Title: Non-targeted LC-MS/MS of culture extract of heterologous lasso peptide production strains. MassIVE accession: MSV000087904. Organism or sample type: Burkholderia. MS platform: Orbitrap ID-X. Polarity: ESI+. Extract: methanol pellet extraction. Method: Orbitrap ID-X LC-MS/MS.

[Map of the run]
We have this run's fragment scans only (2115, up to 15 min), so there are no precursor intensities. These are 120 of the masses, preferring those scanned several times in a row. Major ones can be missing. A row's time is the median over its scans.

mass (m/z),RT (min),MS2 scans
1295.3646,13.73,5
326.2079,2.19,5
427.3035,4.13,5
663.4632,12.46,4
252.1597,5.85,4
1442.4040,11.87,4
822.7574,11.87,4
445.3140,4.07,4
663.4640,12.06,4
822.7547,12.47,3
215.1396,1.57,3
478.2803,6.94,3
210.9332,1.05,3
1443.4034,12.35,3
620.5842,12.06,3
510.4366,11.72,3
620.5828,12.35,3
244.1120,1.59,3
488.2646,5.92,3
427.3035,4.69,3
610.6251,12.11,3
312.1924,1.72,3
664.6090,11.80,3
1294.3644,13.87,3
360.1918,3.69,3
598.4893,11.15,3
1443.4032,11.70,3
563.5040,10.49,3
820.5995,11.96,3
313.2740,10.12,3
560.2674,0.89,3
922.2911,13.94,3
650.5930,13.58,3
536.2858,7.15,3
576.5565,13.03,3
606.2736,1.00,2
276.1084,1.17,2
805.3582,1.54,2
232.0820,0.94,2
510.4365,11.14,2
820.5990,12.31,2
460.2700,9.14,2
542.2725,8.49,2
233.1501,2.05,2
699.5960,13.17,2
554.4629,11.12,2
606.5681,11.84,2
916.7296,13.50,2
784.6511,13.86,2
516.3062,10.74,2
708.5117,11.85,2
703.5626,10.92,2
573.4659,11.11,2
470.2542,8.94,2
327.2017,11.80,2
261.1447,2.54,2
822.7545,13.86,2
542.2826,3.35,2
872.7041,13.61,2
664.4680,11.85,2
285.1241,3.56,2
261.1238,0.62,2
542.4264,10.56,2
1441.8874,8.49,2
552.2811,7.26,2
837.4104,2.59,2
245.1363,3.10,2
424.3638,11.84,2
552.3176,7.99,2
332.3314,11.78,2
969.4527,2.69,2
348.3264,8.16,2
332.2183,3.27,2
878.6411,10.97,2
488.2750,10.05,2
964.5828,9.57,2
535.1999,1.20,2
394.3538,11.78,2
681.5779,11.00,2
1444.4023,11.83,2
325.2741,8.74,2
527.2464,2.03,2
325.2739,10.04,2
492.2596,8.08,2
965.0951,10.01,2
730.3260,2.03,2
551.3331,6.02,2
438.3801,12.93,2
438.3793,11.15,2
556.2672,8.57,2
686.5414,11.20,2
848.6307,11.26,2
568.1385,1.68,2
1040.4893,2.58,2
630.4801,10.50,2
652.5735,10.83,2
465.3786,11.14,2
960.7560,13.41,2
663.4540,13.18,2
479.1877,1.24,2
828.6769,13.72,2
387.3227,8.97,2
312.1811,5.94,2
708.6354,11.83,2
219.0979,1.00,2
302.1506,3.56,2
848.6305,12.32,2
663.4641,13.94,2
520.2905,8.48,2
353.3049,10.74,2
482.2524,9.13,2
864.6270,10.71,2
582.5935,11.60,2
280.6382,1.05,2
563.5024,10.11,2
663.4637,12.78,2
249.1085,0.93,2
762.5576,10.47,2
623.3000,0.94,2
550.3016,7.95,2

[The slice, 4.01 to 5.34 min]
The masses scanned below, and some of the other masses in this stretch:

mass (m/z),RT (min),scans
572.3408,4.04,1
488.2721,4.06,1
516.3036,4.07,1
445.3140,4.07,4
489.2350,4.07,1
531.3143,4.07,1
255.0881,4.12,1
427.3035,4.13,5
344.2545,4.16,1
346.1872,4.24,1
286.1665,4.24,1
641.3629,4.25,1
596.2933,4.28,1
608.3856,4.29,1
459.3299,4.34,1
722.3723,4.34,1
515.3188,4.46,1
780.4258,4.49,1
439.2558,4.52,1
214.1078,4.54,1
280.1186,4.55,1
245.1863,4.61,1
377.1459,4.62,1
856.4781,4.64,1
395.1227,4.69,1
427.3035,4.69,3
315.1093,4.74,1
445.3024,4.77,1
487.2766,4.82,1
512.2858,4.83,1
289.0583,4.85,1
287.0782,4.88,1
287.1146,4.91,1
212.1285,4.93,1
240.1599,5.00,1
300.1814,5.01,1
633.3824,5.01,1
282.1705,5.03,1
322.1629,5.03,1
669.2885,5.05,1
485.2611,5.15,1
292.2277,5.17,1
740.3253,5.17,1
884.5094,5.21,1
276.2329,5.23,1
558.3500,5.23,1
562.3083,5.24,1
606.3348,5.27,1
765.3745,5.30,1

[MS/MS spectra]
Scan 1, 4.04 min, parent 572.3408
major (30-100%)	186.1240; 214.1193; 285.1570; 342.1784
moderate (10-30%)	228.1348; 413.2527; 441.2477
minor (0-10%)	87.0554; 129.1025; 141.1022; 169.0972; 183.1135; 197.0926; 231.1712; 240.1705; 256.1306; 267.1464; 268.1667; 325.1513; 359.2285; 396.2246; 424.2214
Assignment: Ion formula probably C25H46N7O8+. (p = 0.61).
Peak assignments: 87.0554: C3H7N2O+; 129.1025: C6H13N2O+; 141.1022: C7H13N2O+; 169.0972: C8H13N2O2+; 183.1135: C9H15N2O2+; 186.1240: C8H16N3O2+; 197.0926: C9H13N2O3+; 214.1193: C9H16N3O3+; 228.1348: C10H18N3O3+; 240.1705: C12H22N3O2+; 256.1306: C12H14N7+; 285.1570: C14H23NO5+•; 325.1513: C14H21N4O5+; 342.1784: C16H26N2O6+•; 359.2285: C16H31N4O5+; 396.2246: C18H30N5O5+ (C7H16N2O3 lost)

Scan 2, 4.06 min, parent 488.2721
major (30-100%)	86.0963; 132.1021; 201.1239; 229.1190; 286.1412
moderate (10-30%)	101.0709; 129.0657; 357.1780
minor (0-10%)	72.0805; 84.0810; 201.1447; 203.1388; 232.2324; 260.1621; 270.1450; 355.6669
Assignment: Ion formula probably C21H38N5O8+. This spectrum alone may not be enough to confirm it. (p = 0.60).
Peak assignments: 72.0805: C4H10N+; 86.0963: C5H12N+; 101.0709: C4H9N2O+; 129.0657: C5H9N2O2+; 132.1021: C6H14NO2+; 201.1239: C9H17N2O3+; 203.1388: C9H19N2O3+; 229.1190: C10H17N2O4+; 270.1450: C12H20N3O4+; 286.1412: C14H22O6+•

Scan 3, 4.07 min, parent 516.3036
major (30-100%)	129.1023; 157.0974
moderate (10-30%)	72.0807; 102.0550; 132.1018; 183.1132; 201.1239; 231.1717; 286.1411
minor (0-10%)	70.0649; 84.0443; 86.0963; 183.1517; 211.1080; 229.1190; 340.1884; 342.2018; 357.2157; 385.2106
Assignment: C23H42N5O8+; most likely C23H41N5O8 as [M+H]+. No structure assigned. (p = 0.99). Likely class: Carboxylic acids and derivatives.
Peak assignments: 72.0807: C4H10N+; 84.0443: C4H6NO+; 86.0963: C5H12N+; 102.0550: C4H8NO2+; 129.1023: C6H13N2O+; 132.1018: C6H14NO2+; 157.0974: C7H13N2O2+; 183.1132: C9H15N2O2+; 201.1239: C9H17N2O3+; 229.1190: C10H17N2O4+; 286.1411: C14H22O6+•; 357.2157: C21H29N2O3+

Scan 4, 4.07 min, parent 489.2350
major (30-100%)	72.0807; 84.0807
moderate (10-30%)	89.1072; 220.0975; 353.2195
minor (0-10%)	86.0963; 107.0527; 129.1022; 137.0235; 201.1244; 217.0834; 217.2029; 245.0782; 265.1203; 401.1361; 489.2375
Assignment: Likely Cepaciachelin, NCCCCNC(=O)C(CCCCNC(=O)c1cccc(O)c1O)NC(=O)c1cccc(O)c1O (C24H32N4O7, [M+H]+). (p = 0.73).
Peak assignments: 72.0807: C4H10N+ from *CCCCN; 84.0807: C5H10N+; 86.0963: C5H12N+; 89.1072: C4H13N2+ from *NCCCCN; 129.1022: C6H13N2O+; 217.2029: C10H25N4O+; 220.0975: C12H14NO3+; 489.2375: C24H33N4O7+ (precursor)
Chance of each structure for C24H32N4O7 [M+H]+: Cepaciachelin, NCCCCNC(=O)C(CCCCNC(=O)c1cccc(O)c1O)NC(=O)c1cccc(O)c1O, p=73%; other, p=27%

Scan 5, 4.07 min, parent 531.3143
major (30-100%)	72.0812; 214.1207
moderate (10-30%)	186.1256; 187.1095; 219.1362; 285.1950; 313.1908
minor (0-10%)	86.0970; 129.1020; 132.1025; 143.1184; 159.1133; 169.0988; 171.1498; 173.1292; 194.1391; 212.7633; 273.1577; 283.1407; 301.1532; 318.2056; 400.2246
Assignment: Low-mass fragments fit 159.1133 C7H15N2O2+, 72.0812 C4H10N+. No confident formula. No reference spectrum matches.

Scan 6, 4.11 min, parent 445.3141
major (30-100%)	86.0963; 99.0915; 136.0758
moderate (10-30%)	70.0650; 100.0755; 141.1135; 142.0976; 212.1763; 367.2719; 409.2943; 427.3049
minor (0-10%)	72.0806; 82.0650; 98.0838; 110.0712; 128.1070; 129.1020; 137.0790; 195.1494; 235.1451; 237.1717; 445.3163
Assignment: C20H41N6O5+; most likely C20H40N6O5 as [M+H]+. No structure assigned. (p = 0.96).
Peak assignments: 70.0650: C4H8N+; 72.0806: C4H10N+; 82.0650: C5H8N+; 86.0963: C5H12N+; 99.0915: C5H11N2+; 100.0755: C5H10NO+; 110.0712: C5H8N3+; 128.1070: C7H14NO+; 129.1020: C6H13N2O+; 136.0758: C8H10NO+; 141.1135: C6H13N4+; 142.0976: C6H12N3O+; 195.1494: C11H19N2O+; 212.1763: C11H22N3O+; 237.1717: C12H21N4O+; 445.3163: C20H41N6O5+ (precursor)

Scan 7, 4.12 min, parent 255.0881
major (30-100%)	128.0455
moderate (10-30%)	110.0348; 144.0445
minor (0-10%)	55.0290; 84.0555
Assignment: Composition C13H11N4O2+; not identified further. (p = 0.99). Likely class: Indoles and derivatives.
Peak assignments: 84.0555: C3H6N3+ (C10H5NO2 lost); 110.0348: C4H4N3O+ (C9H7NO lost); 128.0455: C4H6N3O2+ (C9H5N lost); 144.0445: C9H6NO+ (C4H5N3O lost)

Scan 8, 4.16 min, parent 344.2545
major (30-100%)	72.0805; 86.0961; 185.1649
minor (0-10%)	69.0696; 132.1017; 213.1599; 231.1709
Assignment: C17H34N3O4+; most likely C17H33N3O4 as [M+H]+. No structure assigned. (p = 0.98).
Peak assignments: 69.0696: C5H9+; 72.0805: C4H10N+; 86.0961: C5H12N+; 185.1649: C10H21N2O+ (C7H13NO3 lost); 213.1599: C11H21N2O2+ (C6H13NO2 lost); 231.1709: C11H23N2O3+ (C6H11NO lost)
Chance of each structure for C17H33N3O4 [M+H]+: Val-Ile-Ile, CCC(C)C(NC(=O)C(NC(=O)C(N)C(C)C)C(C)CC)C(=O)O, p=6%; Val-Ile-Leu, CCC(C)C(NC(=O)C(N)C(C)C)C(=O)NC(CC(C)C)C(=O)O, p=4%; Val-Leu-Ile, CCC(C)C(NC(=O)C(CC(C)C)NC(=O)C(N)C(C)C)C(=O)O, p=3%; other, p=87%

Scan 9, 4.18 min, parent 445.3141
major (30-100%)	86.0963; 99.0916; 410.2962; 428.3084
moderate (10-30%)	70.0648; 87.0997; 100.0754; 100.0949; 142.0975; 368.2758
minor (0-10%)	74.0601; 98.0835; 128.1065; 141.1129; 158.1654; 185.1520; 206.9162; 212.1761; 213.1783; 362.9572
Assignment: C20H41N6O5+; most likely C20H37N5O5 as [M+NH4]+. No structure assigned. (p = 0.74).
Peak assignments: 70.0648: C4H8N+; 74.0601: C3H8NO+; 86.0963: C5H12N+; 99.0916: C5H11N2+; 100.0754: C5H10NO+; 128.1065: C7H14NO+; 141.1129: C6H13N4+; 142.0975: C6H12N3O+; 158.1654: C8H20N3+; 212.1761: C11H22N3O+
Chance of each structure for C20H37N5O5 [M+NH4]+: CC(=O)NC(CC(C)C)C(=O)NC(CC(C)C)C(=O)NC(C=O)CCCNC(N)=O, p=14%; other, p=86%

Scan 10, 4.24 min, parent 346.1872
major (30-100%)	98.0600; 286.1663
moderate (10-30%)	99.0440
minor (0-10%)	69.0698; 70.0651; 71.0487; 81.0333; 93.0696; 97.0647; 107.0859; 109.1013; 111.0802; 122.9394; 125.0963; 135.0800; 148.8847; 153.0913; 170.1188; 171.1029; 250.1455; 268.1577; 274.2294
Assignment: C16H28NO7+; most likely C16H27NO7 as [M+H]+. No structure assigned. (p = 0.83).
Peak assignments: 69.0698: C5H9+; 97.0647: C6H9O+; 98.0600: C5H8NO+; 99.0440: C5H7O2+; 107.0859: C8H11+; 111.0802: C7H11O+; 125.0963: C8H13O+; 153.0913: C9H13O2+ (C7H15NO5 lost)

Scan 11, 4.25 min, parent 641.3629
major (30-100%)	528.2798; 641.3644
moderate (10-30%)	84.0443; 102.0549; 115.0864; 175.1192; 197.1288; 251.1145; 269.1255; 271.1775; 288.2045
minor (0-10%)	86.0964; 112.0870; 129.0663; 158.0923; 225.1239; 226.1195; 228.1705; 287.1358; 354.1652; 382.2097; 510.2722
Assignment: Low-mass fragments fit 158.0923 C6H12N3O2+, 129.0663 C5H9N2O2+, 115.0864 C5H11N2O+, 112.0870 C5H10N3+, 102.0549 C4H8NO2+, 86.0964 C5H12N+, 84.0443 C4H6NO+. Possible markers: 84.0443 (glutamate or glutamine fragment). No confident formula. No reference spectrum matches.

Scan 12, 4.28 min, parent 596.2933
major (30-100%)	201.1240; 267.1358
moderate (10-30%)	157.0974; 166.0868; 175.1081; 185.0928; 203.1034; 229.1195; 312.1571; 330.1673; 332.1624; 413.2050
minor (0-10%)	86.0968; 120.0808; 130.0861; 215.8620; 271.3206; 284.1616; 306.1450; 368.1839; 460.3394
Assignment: C27H42N5O10+; most likely C27H41N5O10 as [M+H]+. No structure assigned. (p = 0.78).
Peak assignments: 86.0968: C5H12N+; 120.0808: C8H10N+; 130.0861: C6H12NO2+; 157.0974: C7H13N2O2+; 166.0868: C9H12NO2+; 175.1081: C7H15N2O3+; 185.0928: C8H13N2O3+; 201.1240: C9H17N2O3+; 203.1034: C8H15N2O4+; 267.1358: C16H17N3O+•; 306.1450: C15H20N3O4+; 332.1624: C19H24O5+•
Chance of each structure for C27H41N5O10 [M+H]+: CC(C)C(NC(=O)C(N)CCC(=O)O)C(=O)NC(C(=O)NC(C(=O)NC(Cc1ccccc1)C(=O)O)C(C)O)C(C)O (in silico), p=19%; other, p=81%

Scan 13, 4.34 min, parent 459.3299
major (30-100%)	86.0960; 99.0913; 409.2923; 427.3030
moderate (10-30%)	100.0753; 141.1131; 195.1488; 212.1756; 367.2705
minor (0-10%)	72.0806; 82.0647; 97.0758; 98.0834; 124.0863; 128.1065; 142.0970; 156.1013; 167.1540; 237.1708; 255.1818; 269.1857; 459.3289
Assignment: Mass differences fit CH4O to 427.3030. Low-mass fragments fit 142.0970 C6H12N3O+, 141.1131 C6H13N4+, 100.0753 C5H10NO+, 99.0913 C5H11N2+, 86.0960 C5H12N+, 82.0647 C5H8N+. Possible markers: 86.0960 (leucine or isoleucine immonium). Tentative formulas, best first: C21H43N6O5+ 0.18. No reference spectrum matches.

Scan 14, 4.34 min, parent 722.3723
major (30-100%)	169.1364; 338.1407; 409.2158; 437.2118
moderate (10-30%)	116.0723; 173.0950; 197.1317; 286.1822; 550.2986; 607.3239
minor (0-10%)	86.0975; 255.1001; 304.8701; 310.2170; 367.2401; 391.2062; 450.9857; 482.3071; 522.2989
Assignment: C33H52N7O11+; most likely C33H51N7O11 as [M+H]+. No structure assigned. A better scan would help confirm this. (p = 0.88).
Peak assignments: 197.1317: C15H17+; 286.1822: C7H24N7O5+; 310.2170: C21H28NO+

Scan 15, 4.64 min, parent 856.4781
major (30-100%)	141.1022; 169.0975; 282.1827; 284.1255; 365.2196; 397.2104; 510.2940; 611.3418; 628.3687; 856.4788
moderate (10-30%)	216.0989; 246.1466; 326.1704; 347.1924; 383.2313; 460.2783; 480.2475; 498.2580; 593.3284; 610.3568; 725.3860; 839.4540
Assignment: Low-mass fragments fit 169.0975 C8H13N2O2+, 141.1022 C7H13N2O+. No confident formula. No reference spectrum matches.

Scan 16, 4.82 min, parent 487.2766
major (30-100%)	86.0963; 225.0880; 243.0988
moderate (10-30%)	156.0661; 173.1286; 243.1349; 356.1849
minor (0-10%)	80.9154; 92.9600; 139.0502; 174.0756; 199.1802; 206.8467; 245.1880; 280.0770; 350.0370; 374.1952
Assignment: Low-mass fragments fit 173.1286 C8H17N2O2+, 156.0661 C7H10NO3+, 139.0502 C6H7N2O2+, 86.0963 C5H12N+. Possible markers: 86.0963 (leucine or isoleucine immonium). No confident formula. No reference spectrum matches.

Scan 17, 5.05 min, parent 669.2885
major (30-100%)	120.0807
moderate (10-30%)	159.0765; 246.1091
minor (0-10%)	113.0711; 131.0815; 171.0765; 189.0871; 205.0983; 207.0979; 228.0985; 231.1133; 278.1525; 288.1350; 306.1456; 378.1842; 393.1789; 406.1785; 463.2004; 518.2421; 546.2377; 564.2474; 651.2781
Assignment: Low-mass fragments fit 171.0765 C7H11N2O3+, 159.0765 C6H11N2O3+, 131.0815 C5H11N2O2+, 120.0807 C8H10N+, 113.0711 C5H9N2O+. Possible markers: 120.0807 (phenylalanine immonium). Tentative formulas, best first: C32H41N6O10+ 0.17. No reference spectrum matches.

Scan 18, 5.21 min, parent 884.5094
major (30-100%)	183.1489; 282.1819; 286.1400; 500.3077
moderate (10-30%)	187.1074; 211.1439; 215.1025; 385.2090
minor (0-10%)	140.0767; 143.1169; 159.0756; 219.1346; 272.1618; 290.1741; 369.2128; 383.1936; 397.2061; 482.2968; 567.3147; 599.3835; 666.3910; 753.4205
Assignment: Ion formula probably C40H70N9O13+. (p = 0.61).
Peak assignments: 183.1489: C10H19N2O+; 187.1074: C8H15N2O3+; 211.1439: C11H19N2O2+; 215.1025: C9H15N2O4+; 282.1819: C14H24N3O3+
Chance of each structure for C40H69N9O13 [M+H]+: CC(C)CC(NC(=O)CNC(=O)C(CC(C)C)NC(=O)C(CO)NC(=O)C(CC(C)C)NC(=O)C1CCCN1C(=O)C(C)NC(=O)C(NC(=O)C(N)CC(=O)O)C(C)C)C(=O)O, p=24%; other, p=76%

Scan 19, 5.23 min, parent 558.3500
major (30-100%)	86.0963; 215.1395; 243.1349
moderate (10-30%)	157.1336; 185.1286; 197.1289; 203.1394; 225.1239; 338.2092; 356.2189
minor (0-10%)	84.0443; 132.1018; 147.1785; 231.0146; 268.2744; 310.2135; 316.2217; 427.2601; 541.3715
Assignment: Ion formula probably C26H48N5O8+. (p = 0.79).
Peak assignments: 84.0443: C4H6NO+; 86.0963: C5H12N+; 132.1018: C6H14NO2+; 157.1336: C8H17N2O+; 185.1286: C9H17N2O2+; 197.1289: C10H17N2O2+; 203.1394: C9H19N2O3+; 215.1395: C10H19N2O3+; 225.1239: C11H17N2O3+; 268.2744: C16H34N3+; 316.2217: C15H30N3O4+; 338.2092: C19H30O5+•; 427.2601: C25H35N2O4+

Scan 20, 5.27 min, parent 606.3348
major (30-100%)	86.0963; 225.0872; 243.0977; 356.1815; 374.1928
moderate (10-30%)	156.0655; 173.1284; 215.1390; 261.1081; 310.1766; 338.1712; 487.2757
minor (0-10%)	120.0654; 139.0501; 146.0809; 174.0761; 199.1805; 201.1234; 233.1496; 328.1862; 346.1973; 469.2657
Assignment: Low-mass fragments fit 174.0761 C7H12NO4+, 173.1284 C8H17N2O2+, 156.0655 C7H10NO3+, 146.0809 C6H12NO3+, 139.0501 C6H7N2O2+, 86.0963 C5H12N+. Possible markers: 86.0963 (leucine or isoleucine immonium). Tentative formulas, best first: C26H48N5O11+ 0.22. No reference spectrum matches.

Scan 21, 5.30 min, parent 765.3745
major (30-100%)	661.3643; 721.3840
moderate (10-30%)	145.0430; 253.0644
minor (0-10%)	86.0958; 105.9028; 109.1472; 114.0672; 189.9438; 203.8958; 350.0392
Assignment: Mass differences fit CO2 to 721.3840. Low-mass fragments fit 86.0958 C5H12N+. No confident formula. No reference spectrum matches.

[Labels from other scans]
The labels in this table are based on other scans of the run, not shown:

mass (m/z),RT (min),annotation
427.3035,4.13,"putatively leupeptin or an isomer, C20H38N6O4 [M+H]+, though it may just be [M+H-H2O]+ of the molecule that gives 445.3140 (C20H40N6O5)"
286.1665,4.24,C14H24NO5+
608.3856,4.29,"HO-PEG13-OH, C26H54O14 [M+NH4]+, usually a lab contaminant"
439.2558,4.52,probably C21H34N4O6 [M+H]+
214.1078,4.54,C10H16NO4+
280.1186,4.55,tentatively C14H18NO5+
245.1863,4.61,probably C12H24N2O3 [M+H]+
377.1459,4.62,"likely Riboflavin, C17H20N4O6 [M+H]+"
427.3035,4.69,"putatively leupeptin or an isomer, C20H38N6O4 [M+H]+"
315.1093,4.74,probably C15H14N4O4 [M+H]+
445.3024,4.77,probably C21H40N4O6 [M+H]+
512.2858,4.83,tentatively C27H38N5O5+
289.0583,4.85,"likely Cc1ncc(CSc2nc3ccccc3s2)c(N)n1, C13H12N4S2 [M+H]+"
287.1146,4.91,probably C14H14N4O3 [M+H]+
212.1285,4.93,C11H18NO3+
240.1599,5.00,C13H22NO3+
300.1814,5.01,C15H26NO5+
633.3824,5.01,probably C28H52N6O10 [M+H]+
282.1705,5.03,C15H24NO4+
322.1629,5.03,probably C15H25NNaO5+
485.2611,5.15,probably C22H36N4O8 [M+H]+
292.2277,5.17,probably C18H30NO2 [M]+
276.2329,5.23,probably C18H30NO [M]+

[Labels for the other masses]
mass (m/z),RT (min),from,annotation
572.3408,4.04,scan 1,tentatively C25H46N7O8+
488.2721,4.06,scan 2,tentatively C21H38N5O8+
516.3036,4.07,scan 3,probably C23H41N5O8 [M+H]+
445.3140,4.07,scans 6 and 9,probably C20H40N6O5 [M+H]+
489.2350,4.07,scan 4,"likely Cepaciachelin, C24H32N4O7 [M+H]+"
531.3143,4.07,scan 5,unknown
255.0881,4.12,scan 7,C13H11N4O2+
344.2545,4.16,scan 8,probably C17H33N3O4 [M+H]+
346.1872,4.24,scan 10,probably C16H27NO7 [M+H]+
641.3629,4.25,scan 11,unknown
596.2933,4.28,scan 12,probably C27H41N5O10 [M+H]+
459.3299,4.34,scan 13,unknown
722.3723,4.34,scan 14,probably C33H51N7O11 [M+H]+
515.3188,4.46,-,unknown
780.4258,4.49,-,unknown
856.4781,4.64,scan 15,unknown
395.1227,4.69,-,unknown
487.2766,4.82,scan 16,unknown
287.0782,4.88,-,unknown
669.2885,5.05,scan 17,unknown
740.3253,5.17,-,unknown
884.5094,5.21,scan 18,tentatively C40H70N9O13+
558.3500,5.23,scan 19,tentatively C26H48N5O8+
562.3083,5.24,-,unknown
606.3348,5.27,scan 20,unknown
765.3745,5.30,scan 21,unknown